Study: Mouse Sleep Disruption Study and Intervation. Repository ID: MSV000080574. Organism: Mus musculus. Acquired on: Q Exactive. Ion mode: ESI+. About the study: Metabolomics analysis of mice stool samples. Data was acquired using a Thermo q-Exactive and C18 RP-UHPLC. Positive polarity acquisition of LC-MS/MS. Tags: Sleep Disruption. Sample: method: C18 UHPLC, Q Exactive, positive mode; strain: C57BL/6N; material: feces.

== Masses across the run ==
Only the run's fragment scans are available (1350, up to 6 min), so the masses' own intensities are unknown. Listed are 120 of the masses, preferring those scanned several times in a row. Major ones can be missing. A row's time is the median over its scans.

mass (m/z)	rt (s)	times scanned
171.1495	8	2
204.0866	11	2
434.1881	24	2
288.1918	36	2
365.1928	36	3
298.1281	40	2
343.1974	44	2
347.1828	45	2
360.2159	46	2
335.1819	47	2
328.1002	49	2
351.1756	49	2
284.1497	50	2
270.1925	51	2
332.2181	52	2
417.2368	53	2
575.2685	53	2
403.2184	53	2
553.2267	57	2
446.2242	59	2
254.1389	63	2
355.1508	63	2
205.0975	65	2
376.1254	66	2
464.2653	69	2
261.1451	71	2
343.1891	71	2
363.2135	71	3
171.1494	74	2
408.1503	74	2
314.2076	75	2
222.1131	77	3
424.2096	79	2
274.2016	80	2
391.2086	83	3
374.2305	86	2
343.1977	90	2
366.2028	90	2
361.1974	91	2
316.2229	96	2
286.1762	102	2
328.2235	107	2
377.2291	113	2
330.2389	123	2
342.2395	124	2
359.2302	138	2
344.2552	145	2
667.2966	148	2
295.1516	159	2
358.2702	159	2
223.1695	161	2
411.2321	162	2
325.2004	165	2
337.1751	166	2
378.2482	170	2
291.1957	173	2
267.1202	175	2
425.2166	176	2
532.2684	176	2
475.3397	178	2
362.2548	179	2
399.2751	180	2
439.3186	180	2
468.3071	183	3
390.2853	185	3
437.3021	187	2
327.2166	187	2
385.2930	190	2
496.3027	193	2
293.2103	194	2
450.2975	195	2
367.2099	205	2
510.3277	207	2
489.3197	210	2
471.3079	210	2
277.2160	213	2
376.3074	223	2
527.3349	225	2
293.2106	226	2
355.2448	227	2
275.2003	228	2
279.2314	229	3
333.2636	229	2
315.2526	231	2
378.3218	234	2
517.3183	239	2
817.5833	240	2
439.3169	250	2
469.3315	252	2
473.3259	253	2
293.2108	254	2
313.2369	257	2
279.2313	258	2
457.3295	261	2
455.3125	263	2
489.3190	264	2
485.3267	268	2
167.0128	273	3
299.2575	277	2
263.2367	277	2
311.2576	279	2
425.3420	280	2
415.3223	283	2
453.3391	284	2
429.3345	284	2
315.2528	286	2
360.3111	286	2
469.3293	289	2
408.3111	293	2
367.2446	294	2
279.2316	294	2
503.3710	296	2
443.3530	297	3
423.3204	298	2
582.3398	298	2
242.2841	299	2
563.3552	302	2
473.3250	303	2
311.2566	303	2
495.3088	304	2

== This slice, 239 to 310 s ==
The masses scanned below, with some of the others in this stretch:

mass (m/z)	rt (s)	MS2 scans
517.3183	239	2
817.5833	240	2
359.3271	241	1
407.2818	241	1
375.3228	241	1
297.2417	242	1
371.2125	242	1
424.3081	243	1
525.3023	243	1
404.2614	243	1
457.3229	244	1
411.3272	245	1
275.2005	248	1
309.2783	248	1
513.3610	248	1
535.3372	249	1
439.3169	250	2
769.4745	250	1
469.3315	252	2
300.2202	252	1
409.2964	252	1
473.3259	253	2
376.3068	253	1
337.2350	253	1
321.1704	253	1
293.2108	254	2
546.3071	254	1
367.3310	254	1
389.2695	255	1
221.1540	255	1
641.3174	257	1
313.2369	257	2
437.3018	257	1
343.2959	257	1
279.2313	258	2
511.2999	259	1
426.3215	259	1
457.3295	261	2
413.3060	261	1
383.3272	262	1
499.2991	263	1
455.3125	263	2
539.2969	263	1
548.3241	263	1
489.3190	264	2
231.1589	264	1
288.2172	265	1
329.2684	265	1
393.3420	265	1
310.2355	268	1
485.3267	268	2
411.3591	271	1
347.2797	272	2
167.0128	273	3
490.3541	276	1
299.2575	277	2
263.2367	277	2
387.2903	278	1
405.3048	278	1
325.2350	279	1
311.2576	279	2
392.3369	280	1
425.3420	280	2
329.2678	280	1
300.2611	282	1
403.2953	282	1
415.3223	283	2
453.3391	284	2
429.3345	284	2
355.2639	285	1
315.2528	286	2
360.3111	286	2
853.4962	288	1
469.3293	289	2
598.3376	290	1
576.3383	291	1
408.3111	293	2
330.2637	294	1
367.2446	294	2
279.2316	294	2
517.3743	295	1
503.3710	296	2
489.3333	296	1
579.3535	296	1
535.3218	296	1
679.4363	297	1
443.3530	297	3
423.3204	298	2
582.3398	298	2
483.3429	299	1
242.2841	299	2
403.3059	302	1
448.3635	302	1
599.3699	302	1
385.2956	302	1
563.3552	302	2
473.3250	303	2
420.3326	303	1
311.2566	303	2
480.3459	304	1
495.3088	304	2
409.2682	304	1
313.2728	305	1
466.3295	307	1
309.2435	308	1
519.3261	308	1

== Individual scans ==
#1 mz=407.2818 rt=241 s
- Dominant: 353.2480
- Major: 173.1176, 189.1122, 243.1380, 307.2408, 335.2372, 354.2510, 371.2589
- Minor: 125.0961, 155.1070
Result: [M+H]+ of C24H38O5. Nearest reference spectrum 3-alpha-7-beta-12-keto, CC(CCC(=O)O)C1CCC2C3C(O)CC4CC(O)CCC4(C)C3CC(=O)C12C; the fit is partial, so an isomer is as likely.
Peaks: m/z 307.2408 C23H31+; m/z 335.2372 C24H31O+; m/z 353.2480 C24H33O2+ (loss of 3 H2O); m/z 371.2589 C24H35O3+ (loss of 2 H2O)

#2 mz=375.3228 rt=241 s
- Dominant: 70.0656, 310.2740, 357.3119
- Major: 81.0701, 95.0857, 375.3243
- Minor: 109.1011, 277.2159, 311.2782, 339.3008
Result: Tentative composition C20H43N2O4+.
Peaks: m/z 70.0656 C4H8N+; m/z 81.0701 C6H9+; m/z 95.0857 C7H11+; m/z 109.1011 C8H13+; m/z 310.2740 C19H36NO2+; m/z 339.3008 C20H39N2O2+ (loss of 2 H2O); m/z 357.3119 C20H41N2O3+ (loss of H2O); m/z 375.3243 C20H43N2O4+ (precursor)

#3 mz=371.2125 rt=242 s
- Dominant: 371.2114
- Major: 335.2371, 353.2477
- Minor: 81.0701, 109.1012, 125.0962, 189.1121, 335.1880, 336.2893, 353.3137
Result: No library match. Formula: undetermined. Precursor loses HCl to 335.2371. Low-mass fragments fit 109.1012 C8H13+, 81.0701 C6H9+.

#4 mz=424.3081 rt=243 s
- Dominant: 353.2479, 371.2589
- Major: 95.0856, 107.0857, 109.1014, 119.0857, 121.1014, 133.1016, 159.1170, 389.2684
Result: Comes out with scan 1, and together they fit one molecule, C24H38O5, as [M+H]+ there and [M+NH4]+ here. So this ion is probably C24H42NO5+.
Peaks: m/z 95.0856 C7H11+; m/z 107.0857 C8H11+; m/z 109.1014 C8H13+; m/z 119.0857 C9H11+; m/z 121.1014 C9H13+; m/z 133.1016 C10H13+; m/z 159.1170 C12H15+; m/z 353.2479 C24H33O2+; m/z 371.2589 C24H35O3+ (loss of 2 H2O + NH3); m/z 389.2684 C24H37O4+ (loss of H2O + NH3)

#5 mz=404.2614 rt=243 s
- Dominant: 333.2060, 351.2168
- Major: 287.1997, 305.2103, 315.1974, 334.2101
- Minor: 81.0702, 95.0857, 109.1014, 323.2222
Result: Ion C20H38NO7+, likely [M+NH4]+ of C20H34O7; structure open.
Peaks: m/z 81.0702 C6H9+; m/z 95.0857 C7H11+; m/z 109.1014 C8H13+; m/z 287.1997 C19H27O2+; m/z 305.2103 C19H29O3+; m/z 315.1974 C20H27O3+; m/z 323.2222 C19H31O4+; m/z 333.2060 C20H29O4+; m/z 351.2168 C20H31O5+ (loss of 2 H2O + NH3)

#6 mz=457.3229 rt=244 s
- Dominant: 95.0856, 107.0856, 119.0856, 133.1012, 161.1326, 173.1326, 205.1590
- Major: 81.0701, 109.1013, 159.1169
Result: C31H41N2O+ fits the precursor's mass; [M+H]+ of C31H40N2O. Structure not assigned.
Peaks: m/z 81.0701 C6H9+; m/z 95.0856 C7H11+; m/z 107.0856 C8H11+; m/z 109.1013 C8H13+; m/z 119.0856 C9H11+; m/z 133.1012 C10H13+; m/z 159.1169 C12H15+; m/z 161.1326 C12H17+; m/z 173.1326 C13H17+; m/z 205.1590 C14H21O+

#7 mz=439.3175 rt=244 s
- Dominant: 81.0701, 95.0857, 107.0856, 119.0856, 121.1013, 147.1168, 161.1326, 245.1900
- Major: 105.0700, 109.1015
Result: The ion is C29H43O3+. A better scan would help confirm this.
Peaks: m/z 81.0701 C6H9+; m/z 95.0857 C7H11+; m/z 105.0700 C8H9+; m/z 107.0856 C8H11+; m/z 109.1015 C8H13+; m/z 119.0856 C9H11+; m/z 121.1013 C9H13+; m/z 147.1168 C11H15+; m/z 161.1326 C12H17+; m/z 245.1900 C17H25O+

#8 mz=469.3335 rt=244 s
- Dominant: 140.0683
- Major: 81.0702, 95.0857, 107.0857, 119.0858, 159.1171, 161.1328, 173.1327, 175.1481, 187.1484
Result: The ion is C30H45O4+.
Peaks: m/z 81.0702 C6H9+; m/z 95.0857 C7H11+; m/z 107.0857 C8H11+; m/z 119.0858 C9H11+; m/z 159.1171 C12H15+; m/z 161.1328 C12H17+; m/z 173.1327 C13H17+; m/z 175.1481 C13H19+; m/z 187.1484 C14H19+

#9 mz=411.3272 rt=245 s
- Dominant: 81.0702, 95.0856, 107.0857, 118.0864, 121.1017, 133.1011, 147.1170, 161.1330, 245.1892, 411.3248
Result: The ion is C28H43O2+.
Peaks: m/z 81.0702 C6H9+; m/z 95.0856 C7H11+; m/z 107.0857 C8H11+; m/z 121.1017 C9H13+; m/z 133.1011 C10H13+; m/z 147.1170 C11H15+; m/z 161.1330 C12H17+; m/z 245.1892 C17H25O+; m/z 411.3248 C28H43O2+ (precursor)

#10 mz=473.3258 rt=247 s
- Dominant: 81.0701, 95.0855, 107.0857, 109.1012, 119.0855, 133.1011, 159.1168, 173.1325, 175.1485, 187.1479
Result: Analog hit: Asiatic Acid | CC1CCC2(C(=O)O)CCC3(C)C(=CCC4C5(C)CC(O)C(O)C(C)(CO)C5CCC43C)C2C1C | [M+H-H2O]+ | delta +1.9793 | +O -CH2. (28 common, 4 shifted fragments) That gives C29H45O5+. The link is tentative.
Peaks: m/z 81.0701 C6H9+; m/z 95.0855 C7H11+; m/z 107.0857 C8H11+; m/z 109.1012 C8H13+; m/z 119.0855 C9H11+; m/z 133.1011 C10H13+; m/z 159.1168 C12H15+; m/z 173.1325 C13H17+; m/z 175.1485 C13H19+; m/z 187.1479 C14H19+

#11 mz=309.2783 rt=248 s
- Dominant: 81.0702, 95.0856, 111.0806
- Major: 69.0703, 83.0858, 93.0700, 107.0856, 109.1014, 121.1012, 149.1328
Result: The ion is C20H37O2+.
Peaks: m/z 69.0703 C5H9+; m/z 81.0702 C6H9+; m/z 83.0858 C6H11+; m/z 93.0700 C7H9+; m/z 95.0856 C7H11+; m/z 107.0856 C8H11+; m/z 109.1014 C8H13+; m/z 111.0806 C7H11O+; m/z 121.1012 C9H13+; m/z 149.1328 C11H17+

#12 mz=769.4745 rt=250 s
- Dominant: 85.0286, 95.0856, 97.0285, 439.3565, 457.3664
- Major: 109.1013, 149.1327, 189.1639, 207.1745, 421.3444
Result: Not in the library, but it fragments like Cauloside C (CC1(C)CCC2(C(=O)O)CCC3(C)C(=CCC4C5(C)CCC(OC6OCC(O)C(O)C6OC6OC(CO)C(O)C(O)C6O)C(C)(CO)C5CCC43C)C2C1) offset by +2.0157 = +H2. (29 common, 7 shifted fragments) Likely C41H68O13, observed as [M+H]+. The formula is firmer than the structure.
Peaks: m/z 85.0286 C4H5O2+; m/z 95.0856 C7H11+; m/z 97.0285 C5H5O2+; m/z 109.1013 C8H13+; m/z 149.1327 C11H17+; m/z 189.1639 C14H21+; m/z 207.1745 C14H23O+; m/z 439.3565 C30H47O2+; m/z 457.3664 C30H49O3+

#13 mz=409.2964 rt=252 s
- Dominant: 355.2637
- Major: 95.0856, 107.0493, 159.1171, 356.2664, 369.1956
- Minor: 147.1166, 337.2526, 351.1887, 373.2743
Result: [M+H]+ of C24H40O5; probably Muricholic acid, CC(CCC(=O)O)C1CCC2C3C(O)C(O)C4CC(O)CCC4(C)C3CCC12C or a near isomer. Class: Steroids and steroid derivatives.
Possible structures for C24H40O5 [M+H]+ (probability): Muricholic acid, CC(CCC(=O)O)C1CCC2C3C(O)C(O)C4CC(O)CCC4(C)C3CCC12C, p=46%; 3beta,5alpha,6beta-Trihydroxycholan-24-oic Acid, CC(CCC(=O)O)C1CCC2C3CC(O)C4(O)CC(O)CCC4(C)C3CCC12C, p=9%; 3alpha,11beta,12beta-Trihydroxy-5beta-cholan-24-oic Acid, CC(CCC(=O)O)C1CCC2C3CCC4CC(O)CCC4(C)C3C(O)C(O)C12C, p=6%; CC(CCC(=O)O)C1CCC2C3C(CCCC(O)CC(C)(O)C3C=O)CCC12C, p=5%; other, p=34%
Peaks: m/z 95.0856 C7H11+; m/z 107.0493 C7H7O+; m/z 147.1166 C11H15+; m/z 159.1171 C12H15+; m/z 337.2526 C24H33O+; m/z 355.2637 C24H35O2+ (loss of 3 H2O); m/z 373.2743 C24H37O3+ (loss of 2 H2O)

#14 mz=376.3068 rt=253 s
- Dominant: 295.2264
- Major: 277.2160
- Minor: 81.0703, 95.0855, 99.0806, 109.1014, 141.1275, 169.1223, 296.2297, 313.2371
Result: Ion C20H42NO5+, likely [M+NH4]+ of C20H38O5; structure open. Class: Fatty Acyls.
Peaks: m/z 81.0703 C6H9+; m/z 95.0855 C7H11+; m/z 99.0806 C6H11O+; m/z 109.1014 C8H13+; m/z 141.1275 C9H17O+; m/z 169.1223 C10H17O2+; m/z 277.2160 C18H29O2+; m/z 295.2264 C18H31O3+; m/z 313.2371 C18H33O4+

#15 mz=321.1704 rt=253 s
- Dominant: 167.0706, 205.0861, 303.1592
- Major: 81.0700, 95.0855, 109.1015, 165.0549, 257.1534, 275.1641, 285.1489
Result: The ion is C18H25O5+.
Peaks: m/z 81.0700 C6H9+; m/z 95.0855 C7H11+; m/z 109.1015 C8H13+; m/z 165.0549 C9H9O3+; m/z 167.0706 C9H11O3+; m/z 205.0861 C12H13O3+; m/z 257.1534 C17H21O2+ (loss of CH2O2 + H2O); m/z 275.1641 C17H23O3+ (loss of CH2O2); m/z 285.1489 C18H21O3+ (loss of 2 H2O); m/z 303.1592 C18H23O4+ (loss of H2O)

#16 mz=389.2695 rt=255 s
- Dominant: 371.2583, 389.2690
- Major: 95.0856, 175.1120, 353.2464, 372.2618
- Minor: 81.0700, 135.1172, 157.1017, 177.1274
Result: Ion C24H37O4+, likely [M+H]+ of C24H36O4; structure open.
Possible structures for C24H36O4 [M+H]+ (probability): 3beta-Hydroxy-7-oxochol-5-en-24-oic Acid, CC(CCC(=O)O)C1CCC2C3C(=O)C=C4CC(O)CCC4(C)C3CCC12C, p=19%; 3,6-Diketocholanic acid, CC(CCC(=O)O)C1CCC2C3CC(=O)C4CC(=O)CCC4(C)C3CCC12C, p=6%; 3beta-Hydroxy-11-oxo-5beta-chol-8-en-24-oic Acid, CC(CCC(=O)O)C1CCC2C3=C(C(=O)CC21C)C1(C)CCC(O)CC1CC3, p=5%; other, p=70%
Peaks: m/z 81.0700 C6H9+; m/z 95.0856 C7H11+; m/z 135.1172 C10H15+; m/z 157.1017 C12H13+; m/z 175.1120 C12H15O+; m/z 177.1274 C12H17O+; m/z 353.2464 C24H33O2+ (loss of 2 H2O); m/z 371.2583 C24H35O3+ (loss of H2O); m/z 389.2690 C24H37O4+ (precursor)

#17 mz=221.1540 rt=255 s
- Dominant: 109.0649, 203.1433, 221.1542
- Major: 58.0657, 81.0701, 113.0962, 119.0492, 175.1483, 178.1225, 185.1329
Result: The ion is C14H21O2+.
Peaks: m/z 81.0701 C6H9+; m/z 109.0649 C7H9O+; m/z 113.0962 C7H13O+; m/z 119.0492 C8H7O+; m/z 175.1483 C13H19+ (loss of CH2O2); m/z 185.1329 C14H17+ (loss of 2 H2O); m/z 203.1433 C14H19O+ (loss of H2O); m/z 221.1542 C14H21O2+ (precursor)

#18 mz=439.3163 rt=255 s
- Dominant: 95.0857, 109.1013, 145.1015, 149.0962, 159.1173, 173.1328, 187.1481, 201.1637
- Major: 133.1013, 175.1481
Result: Tentative composition C24H43N2O5+. This ion alone may not settle the call.
Peaks: m/z 95.0857 C7H11+; m/z 109.1013 C8H13+; m/z 133.1013 C10H13+; m/z 145.1015 C11H13+; m/z 149.0962 C10H13O+; m/z 159.1173 C12H15+; m/z 173.1328 C13H17+; m/z 175.1481 C13H19+; m/z 187.1481 C14H19+; m/z 201.1637 C15H21+

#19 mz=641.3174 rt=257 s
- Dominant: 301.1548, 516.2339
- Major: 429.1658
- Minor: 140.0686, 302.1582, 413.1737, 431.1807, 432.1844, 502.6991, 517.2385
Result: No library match. Formula: undetermined.

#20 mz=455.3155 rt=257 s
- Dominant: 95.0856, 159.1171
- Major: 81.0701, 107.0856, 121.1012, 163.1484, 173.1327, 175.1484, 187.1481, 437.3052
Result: Level 3: related to the [M+H-H2O]+ ion of Asiatic Acid, CC1CCC2(C(=O)O)CCC3(C)C(=CCC4C5(C)CC(O)C(O)C(C)(CO)C5CCC43C)C2C1C, with -CH4 (-16.0313 Da). 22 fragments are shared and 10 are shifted. That gives C29H43O4+. The scaffold is a hypothesis.
Peaks: m/z 81.0701 C6H9+; m/z 95.0856 C7H11+; m/z 107.0856 C8H11+; m/z 121.1012 C9H13+; m/z 159.1171 C12H15+; m/z 163.1484 C12H19+; m/z 173.1327 C13H17+; m/z 175.1484 C13H19+; m/z 187.1481 C14H19+; m/z 437.3052 C29H41O3+ (loss of H2O)

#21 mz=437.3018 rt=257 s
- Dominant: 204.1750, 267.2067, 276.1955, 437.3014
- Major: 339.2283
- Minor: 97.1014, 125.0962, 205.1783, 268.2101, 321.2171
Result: Tentative composition C24H41N2O5+.
Peaks: m/z 97.1014 C7H13+; m/z 125.0962 C8H13O+; m/z 204.1750 C14H22N+; m/z 267.2067 C15H27N2O2+; m/z 276.1955 C17H26NO2+; m/z 321.2171 C18H29N2O3+; m/z 339.2283 C18H31N2O4+ (loss of C6H10O); m/z 437.3014 C24H41N2O5+ (precursor)

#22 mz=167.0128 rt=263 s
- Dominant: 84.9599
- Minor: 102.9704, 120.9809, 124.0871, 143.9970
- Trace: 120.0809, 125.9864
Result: Reads as calcium adduct ion (CaC5H7N2O2+).

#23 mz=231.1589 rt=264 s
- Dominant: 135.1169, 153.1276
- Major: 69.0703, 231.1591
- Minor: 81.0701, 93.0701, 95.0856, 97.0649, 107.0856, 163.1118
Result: Tentatively 11-methoxy-11-oxoundecanoic acid, COC(=O)CCCCCCCCCC(=O)O or a related isomer (C12H22O4, [M+H]+).
Possible structures for C12H22O4 [M+H]+ (probability): 11-methoxy-11-oxoundecanoic acid, COC(=O)CCCCCCCCCC(=O)O, p=22%; Dodecanedioic acid, O=C(O)CCCCCCCCCCC(=O)O, p=13%; other, p=65%
Peaks: m/z 69.0703 C5H9+; m/z 81.0701 C6H9+; m/z 93.0701 C7H9+; m/z 95.0856 C7H11+; m/z 97.0649 C6H9O+; m/z 107.0856 C8H11+; m/z 135.1169 C10H15+; m/z 153.1276 C10H17O+ (loss of C2H6O3); m/z 163.1118 C11H15O+; m/z 231.1591 C12H23O4+ (precursor)

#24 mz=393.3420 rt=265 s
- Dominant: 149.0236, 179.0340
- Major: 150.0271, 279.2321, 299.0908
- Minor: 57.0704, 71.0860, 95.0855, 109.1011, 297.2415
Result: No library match. Formula: undetermined. Low-mass fragments fit 109.1011 C8H13+, 95.0855 C7H11+, 71.0860 C5H11+, 57.0704 C4H9+.

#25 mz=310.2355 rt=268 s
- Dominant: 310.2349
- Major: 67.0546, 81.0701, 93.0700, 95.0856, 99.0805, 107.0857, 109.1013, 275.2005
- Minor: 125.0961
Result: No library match. Formula: undetermined. Low-mass fragments fit 109.1013 C8H13+, 107.0857 C8H11+, 95.0856 C7H11+, 93.0700 C7H9+, 81.0701 C6H9+, 67.0546 C5H7+.

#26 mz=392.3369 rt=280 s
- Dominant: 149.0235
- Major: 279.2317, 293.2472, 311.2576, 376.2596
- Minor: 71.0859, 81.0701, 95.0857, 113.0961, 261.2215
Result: Ion C21H46NO5+, likely [M+NH4]+ of C21H42O5; structure open.
Possible structures for C21H42O5 [M+NH4]+ (probability): 10,13,15-trimethoxyoctadecanoic acid, CCCC(CC(CCC(CCCCCCCCC(=O)O)OC)OC)OC, p=5%; 9,12,15-trimethoxyoctadecanoic acid, CCCC(CCC(CCC(CCCCCCCC(=O)O)OC)OC)OC, p=4%; 6,9,12-trimethoxyoctadecanoic acid, CCCCCCC(CCC(CCC(CCCCC(=O)O)OC)OC)OC, p=4%; 9,13,15-trimethoxyoctadecanoic acid, CCCC(CC(CCCC(CCCCCCCC(=O)O)OC)OC)OC, p=4%; COC(=O)CCCCCCCC(OC)C(CCCCCCCCO)OC (in silico), p=3%; other, p=80%
Peaks: m/z 71.0859 C5H11+; m/z 81.0701 C6H9+; m/z 95.0857 C7H11+; m/z 113.0961 C7H13O+; m/z 261.2215 C18H29O+; m/z 279.2317 C18H31O2+; m/z 293.2472 C19H33O2+; m/z 311.2576 C19H35O3+

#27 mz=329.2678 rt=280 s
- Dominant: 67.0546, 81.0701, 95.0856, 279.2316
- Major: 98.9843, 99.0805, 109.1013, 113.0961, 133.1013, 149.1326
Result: A weak lead: FA 18:1;O2 methyl ester, C19H36O4, [M+H]+.
Peaks: m/z 67.0546 C5H7+; m/z 81.0701 C6H9+; m/z 95.0856 C7H11+; m/z 99.0805 C6H11O+; m/z 109.1013 C8H13+; m/z 113.0961 C7H13O+; m/z 133.1013 C10H13+; m/z 149.1326 C11H17+; m/z 279.2316 C18H31O2+

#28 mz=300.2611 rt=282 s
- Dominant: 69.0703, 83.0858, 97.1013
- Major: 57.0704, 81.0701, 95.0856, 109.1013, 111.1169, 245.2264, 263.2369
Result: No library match. Formula: undetermined. Low-mass fragments fit 97.1013 C7H13+, 95.0856 C7H11+, 83.0858 C6H11+, 81.0701 C6H9+, 69.0703 C5H9+, 57.0704 C4H9+.

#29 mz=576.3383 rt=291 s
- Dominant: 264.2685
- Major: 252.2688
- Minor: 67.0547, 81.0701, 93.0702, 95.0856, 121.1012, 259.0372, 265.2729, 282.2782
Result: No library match. Formula: undetermined. Low-mass fragments fit 121.1012 C9H13+, 95.0856 C7H11+, 93.0702 C7H9+, 81.0701 C6H9+, 67.0547 C5H7+.

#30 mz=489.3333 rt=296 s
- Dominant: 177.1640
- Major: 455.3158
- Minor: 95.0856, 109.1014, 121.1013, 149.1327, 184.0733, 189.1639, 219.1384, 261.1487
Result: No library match. Formula: undetermined. Low-mass fragments fit 149.1327 C11H17+, 121.1013 C9H13+, 109.1014 C8H13+, 95.0856 C7H11+.

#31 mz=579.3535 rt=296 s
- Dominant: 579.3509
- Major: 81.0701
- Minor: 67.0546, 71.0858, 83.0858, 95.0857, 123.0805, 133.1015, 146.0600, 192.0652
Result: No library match. Formula: undetermined. Low-mass fragments fit 133.1015 C10H13+, 95.0857 C7H11+, 83.0858 C6H11+, 81.0701 C6H9+, 71.0858 C5H11+, 67.0546 C5H7+.

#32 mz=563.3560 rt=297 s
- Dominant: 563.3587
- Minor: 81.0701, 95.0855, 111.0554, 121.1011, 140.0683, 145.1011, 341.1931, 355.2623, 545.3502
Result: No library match. Formula: undetermined. Low-mass fragments fit 145.1011 C11H13+, 121.1011 C9H13+, 111.0554 C5H7N2O+, 95.0855 C7H11+, 81.0701 C6H9+.

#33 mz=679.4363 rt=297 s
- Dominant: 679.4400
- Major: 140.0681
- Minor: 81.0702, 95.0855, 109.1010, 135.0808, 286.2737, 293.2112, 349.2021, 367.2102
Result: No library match. Formula: undetermined. Low-mass fragments fit 109.1010 C8H13+, 95.0855 C7H11+, 81.0702 C6H9+.

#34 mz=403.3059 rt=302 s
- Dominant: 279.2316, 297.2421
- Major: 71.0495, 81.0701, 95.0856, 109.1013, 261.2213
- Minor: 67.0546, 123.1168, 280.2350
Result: Ion C22H43O6+, likely [M+H]+ of C22H42O6; structure open.
Peaks: m/z 67.0546 C5H7+; m/z 71.0495 C4H7O+; m/z 81.0701 C6H9+; m/z 95.0856 C7H11+; m/z 109.1013 C8H13+; m/z 123.1168 C9H15+; m/z 297.2421 C18H33O3+

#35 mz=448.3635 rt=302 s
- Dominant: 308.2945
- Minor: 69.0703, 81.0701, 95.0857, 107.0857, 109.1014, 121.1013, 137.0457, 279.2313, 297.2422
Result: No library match. Formula: undetermined. Low-mass fragments fit 121.1013 C9H13+, 109.1014 C8H13+, 107.0857 C8H11+, 95.0857 C7H11+, 81.0701 C6H9+, 69.0703 C5H9+.

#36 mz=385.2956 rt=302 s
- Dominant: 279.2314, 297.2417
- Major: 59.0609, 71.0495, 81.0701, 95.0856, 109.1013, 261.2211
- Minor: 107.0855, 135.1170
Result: Comes out with scan 34, and together they fit one molecule, C22H42O6, as [M+H]+ there and [M+H-H2O]+ here. Going by this scan only: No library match. Formula: undetermined. Low-mass fragments fit 135.1170 C10H15+, 109.1013 C8H13+, 107.0855 C8H11+, 95.0856 C7H11+, 81.0701 C6H9+, 59.0609 C2H7N2+.

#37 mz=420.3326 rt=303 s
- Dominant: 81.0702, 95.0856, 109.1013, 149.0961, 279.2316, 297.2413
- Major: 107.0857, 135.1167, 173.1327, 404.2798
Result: Comes out with scan 34, and together they fit one molecule, C22H42O6, as [M+H]+ there and [M+NH4]+ here. So this ion is probably C22H46NO6+.
Peaks: m/z 81.0702 C6H9+; m/z 95.0856 C7H11+; m/z 107.0857 C8H11+; m/z 109.1013 C8H13+; m/z 135.1167 C10H15+; m/z 149.0961 C10H13O+; m/z 173.1327 C13H17+

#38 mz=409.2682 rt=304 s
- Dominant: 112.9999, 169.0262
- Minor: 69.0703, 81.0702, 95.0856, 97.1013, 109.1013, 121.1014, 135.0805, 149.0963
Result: Ion C20H42O6P+, likely [M+H]+ of C20H41O6P; structure open. A better scan would help confirm this.
Possible structures for C20H41O6P [M+H]+ (probability): CCCCCCCCCCCCCCCC1OCC(COP(=O)(O)OC)O1 (in silico), p=14%; other, p=86%
Peaks: m/z 69.0703 C5H9+; m/z 81.0702 C6H9+; m/z 95.0856 C7H11+; m/z 97.1013 C7H13+; m/z 109.1013 C8H13+; m/z 112.9999 CH6O4P+; m/z 121.1014 C9H13+; m/z 135.0805 C9H11O+; m/z 149.0963 C10H13O+; m/z 169.0262 C4H10O5P+

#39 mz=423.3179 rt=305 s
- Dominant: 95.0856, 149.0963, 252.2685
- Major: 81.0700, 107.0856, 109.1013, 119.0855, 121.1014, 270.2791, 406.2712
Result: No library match. Formula: undetermined. Low-mass fragments fit 121.1014 C9H13+, 119.0855 C9H11+, 109.1013 C8H13+, 107.0856 C8H11+, 95.0856 C7H11+, 81.0700 C6H9+.

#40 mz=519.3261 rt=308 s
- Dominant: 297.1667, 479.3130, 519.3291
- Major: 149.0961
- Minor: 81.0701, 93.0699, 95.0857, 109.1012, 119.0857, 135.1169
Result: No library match. Formula: undetermined. Low-mass fragments fit 135.1169 C10H15+, 119.0857 C9H11+, 109.1012 C8H13+, 95.0857 C7H11+, 93.0699 C7H9+, 81.0701 C6H9+.

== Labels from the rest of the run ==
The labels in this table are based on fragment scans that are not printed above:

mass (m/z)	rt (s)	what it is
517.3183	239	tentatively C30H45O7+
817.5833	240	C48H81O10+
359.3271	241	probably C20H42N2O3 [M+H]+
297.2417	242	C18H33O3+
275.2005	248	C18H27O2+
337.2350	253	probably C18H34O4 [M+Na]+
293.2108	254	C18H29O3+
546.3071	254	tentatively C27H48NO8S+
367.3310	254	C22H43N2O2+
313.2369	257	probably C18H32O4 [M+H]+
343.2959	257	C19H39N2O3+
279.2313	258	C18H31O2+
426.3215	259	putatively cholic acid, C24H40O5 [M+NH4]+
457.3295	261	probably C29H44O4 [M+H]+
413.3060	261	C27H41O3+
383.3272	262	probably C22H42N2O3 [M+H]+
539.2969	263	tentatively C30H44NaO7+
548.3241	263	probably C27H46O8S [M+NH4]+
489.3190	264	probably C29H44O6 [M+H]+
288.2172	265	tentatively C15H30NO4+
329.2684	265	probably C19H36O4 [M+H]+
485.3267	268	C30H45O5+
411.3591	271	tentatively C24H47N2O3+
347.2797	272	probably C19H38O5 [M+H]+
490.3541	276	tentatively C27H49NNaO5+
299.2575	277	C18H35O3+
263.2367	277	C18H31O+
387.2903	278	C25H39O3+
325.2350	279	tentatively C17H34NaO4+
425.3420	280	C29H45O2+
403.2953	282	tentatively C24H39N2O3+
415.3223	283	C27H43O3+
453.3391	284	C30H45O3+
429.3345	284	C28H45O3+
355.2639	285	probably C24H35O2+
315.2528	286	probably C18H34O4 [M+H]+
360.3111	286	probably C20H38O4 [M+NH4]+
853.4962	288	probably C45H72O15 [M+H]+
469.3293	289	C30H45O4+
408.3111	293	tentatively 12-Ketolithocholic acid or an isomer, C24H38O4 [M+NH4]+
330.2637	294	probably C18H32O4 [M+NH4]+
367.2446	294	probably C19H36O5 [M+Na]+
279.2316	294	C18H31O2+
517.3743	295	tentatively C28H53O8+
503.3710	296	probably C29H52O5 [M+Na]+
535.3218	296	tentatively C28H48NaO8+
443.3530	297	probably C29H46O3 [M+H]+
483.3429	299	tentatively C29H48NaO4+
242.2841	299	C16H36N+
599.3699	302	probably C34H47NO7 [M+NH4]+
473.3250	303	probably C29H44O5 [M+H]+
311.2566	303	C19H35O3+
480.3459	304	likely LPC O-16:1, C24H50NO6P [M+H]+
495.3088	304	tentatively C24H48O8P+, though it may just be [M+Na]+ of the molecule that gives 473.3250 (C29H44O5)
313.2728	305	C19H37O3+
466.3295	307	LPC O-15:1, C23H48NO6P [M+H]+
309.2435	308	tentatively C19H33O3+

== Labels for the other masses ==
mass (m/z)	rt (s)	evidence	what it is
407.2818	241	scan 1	tentatively 3-alpha-7-beta-12-keto or an isomer, C24H38O5 [M+H]+
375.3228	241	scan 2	tentatively C20H43N2O4+
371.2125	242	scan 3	unknown
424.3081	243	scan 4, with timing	probably [M+NH4]+ of the molecule that gives 407.2818 (tentatively 3-alpha-7-beta-12-keto or an isomer)
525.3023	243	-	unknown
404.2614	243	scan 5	probably C20H34O7 [M+NH4]+
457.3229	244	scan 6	probably C31H40N2O [M+H]+
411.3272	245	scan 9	C28H43O2+
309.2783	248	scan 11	C20H37O2+
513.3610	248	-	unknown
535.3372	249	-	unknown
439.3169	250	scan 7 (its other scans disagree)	probably C29H43O3+
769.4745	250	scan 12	probably C41H68O13 [M+H]+
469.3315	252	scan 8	C30H45O4+
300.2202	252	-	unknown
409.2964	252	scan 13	likely Muricholic acid or an isomer, C24H40O5 [M+H]+
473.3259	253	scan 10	C29H45O5+
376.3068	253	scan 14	probably C20H38O5 [M+NH4]+
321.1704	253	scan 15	C18H25O5+
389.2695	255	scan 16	probably C24H36O4 [M+H]+
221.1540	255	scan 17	C14H21O2+
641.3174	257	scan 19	unknown
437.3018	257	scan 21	tentatively C24H41N2O5+
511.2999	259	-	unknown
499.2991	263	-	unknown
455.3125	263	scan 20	C29H43O4+
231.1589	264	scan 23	tentatively 11-methoxy-11-oxoundecanoic acid or an isomer, C12H22O4 [M+H]+
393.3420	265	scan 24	unknown
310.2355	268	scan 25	unknown
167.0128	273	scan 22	probably a calcium adduct ion
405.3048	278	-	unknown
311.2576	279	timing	probably [M+H-H2O]+ of the molecule that gives 329.2678 (tentatively FA 18:1;O2 methyl ester)
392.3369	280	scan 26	probably C21H42O5 [M+NH4]+
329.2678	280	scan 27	tentatively FA 18:1;O2 methyl ester, C19H36O4 [M+H]+
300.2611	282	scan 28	unknown
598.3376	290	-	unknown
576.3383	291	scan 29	unknown
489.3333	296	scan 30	unknown
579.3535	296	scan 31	unknown
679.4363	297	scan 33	unknown
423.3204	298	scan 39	unknown
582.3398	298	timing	probably [M+H]+ of the molecule that gives 599.3699 (C34H47NO7)
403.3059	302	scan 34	probably C22H42O6 [M+H]+
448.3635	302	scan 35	unknown
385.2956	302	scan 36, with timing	probably [M+H-H2O]+ of the molecule that gives 403.3059 (C22H42O6)
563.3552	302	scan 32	unknown
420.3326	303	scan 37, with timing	probably [M+NH4]+ of the molecule that gives 403.3059 (C22H42O6)
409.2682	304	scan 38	probably C20H41O6P [M+H]+
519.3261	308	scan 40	unknown

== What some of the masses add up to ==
- At 241 s, 2 masses probably come from one molecule, tentatively 3-alpha-7-beta-12-keto or an isomer (C24H38O5): 407.2818 [M+H]+ and 424.3081 [M+NH4]+.
- At 280 s, 2 masses probably come from one molecule, tentatively FA 18:1;O2 methyl ester (C19H36O4): 329.2678 [M+H]+ and 311.2576 [M+H-H2O]+.
- At 302 s, 3 masses probably come from one molecule, C22H42O6: 403.3059 [M+H]+, 420.3326 [M+NH4]+ and 385.2956 [M+H-H2O]+.
- At 302 s, 2 masses probably come from one molecule, C34H47NO7: 599.3699 [M+NH4]+ and 582.3398 [M+H]+.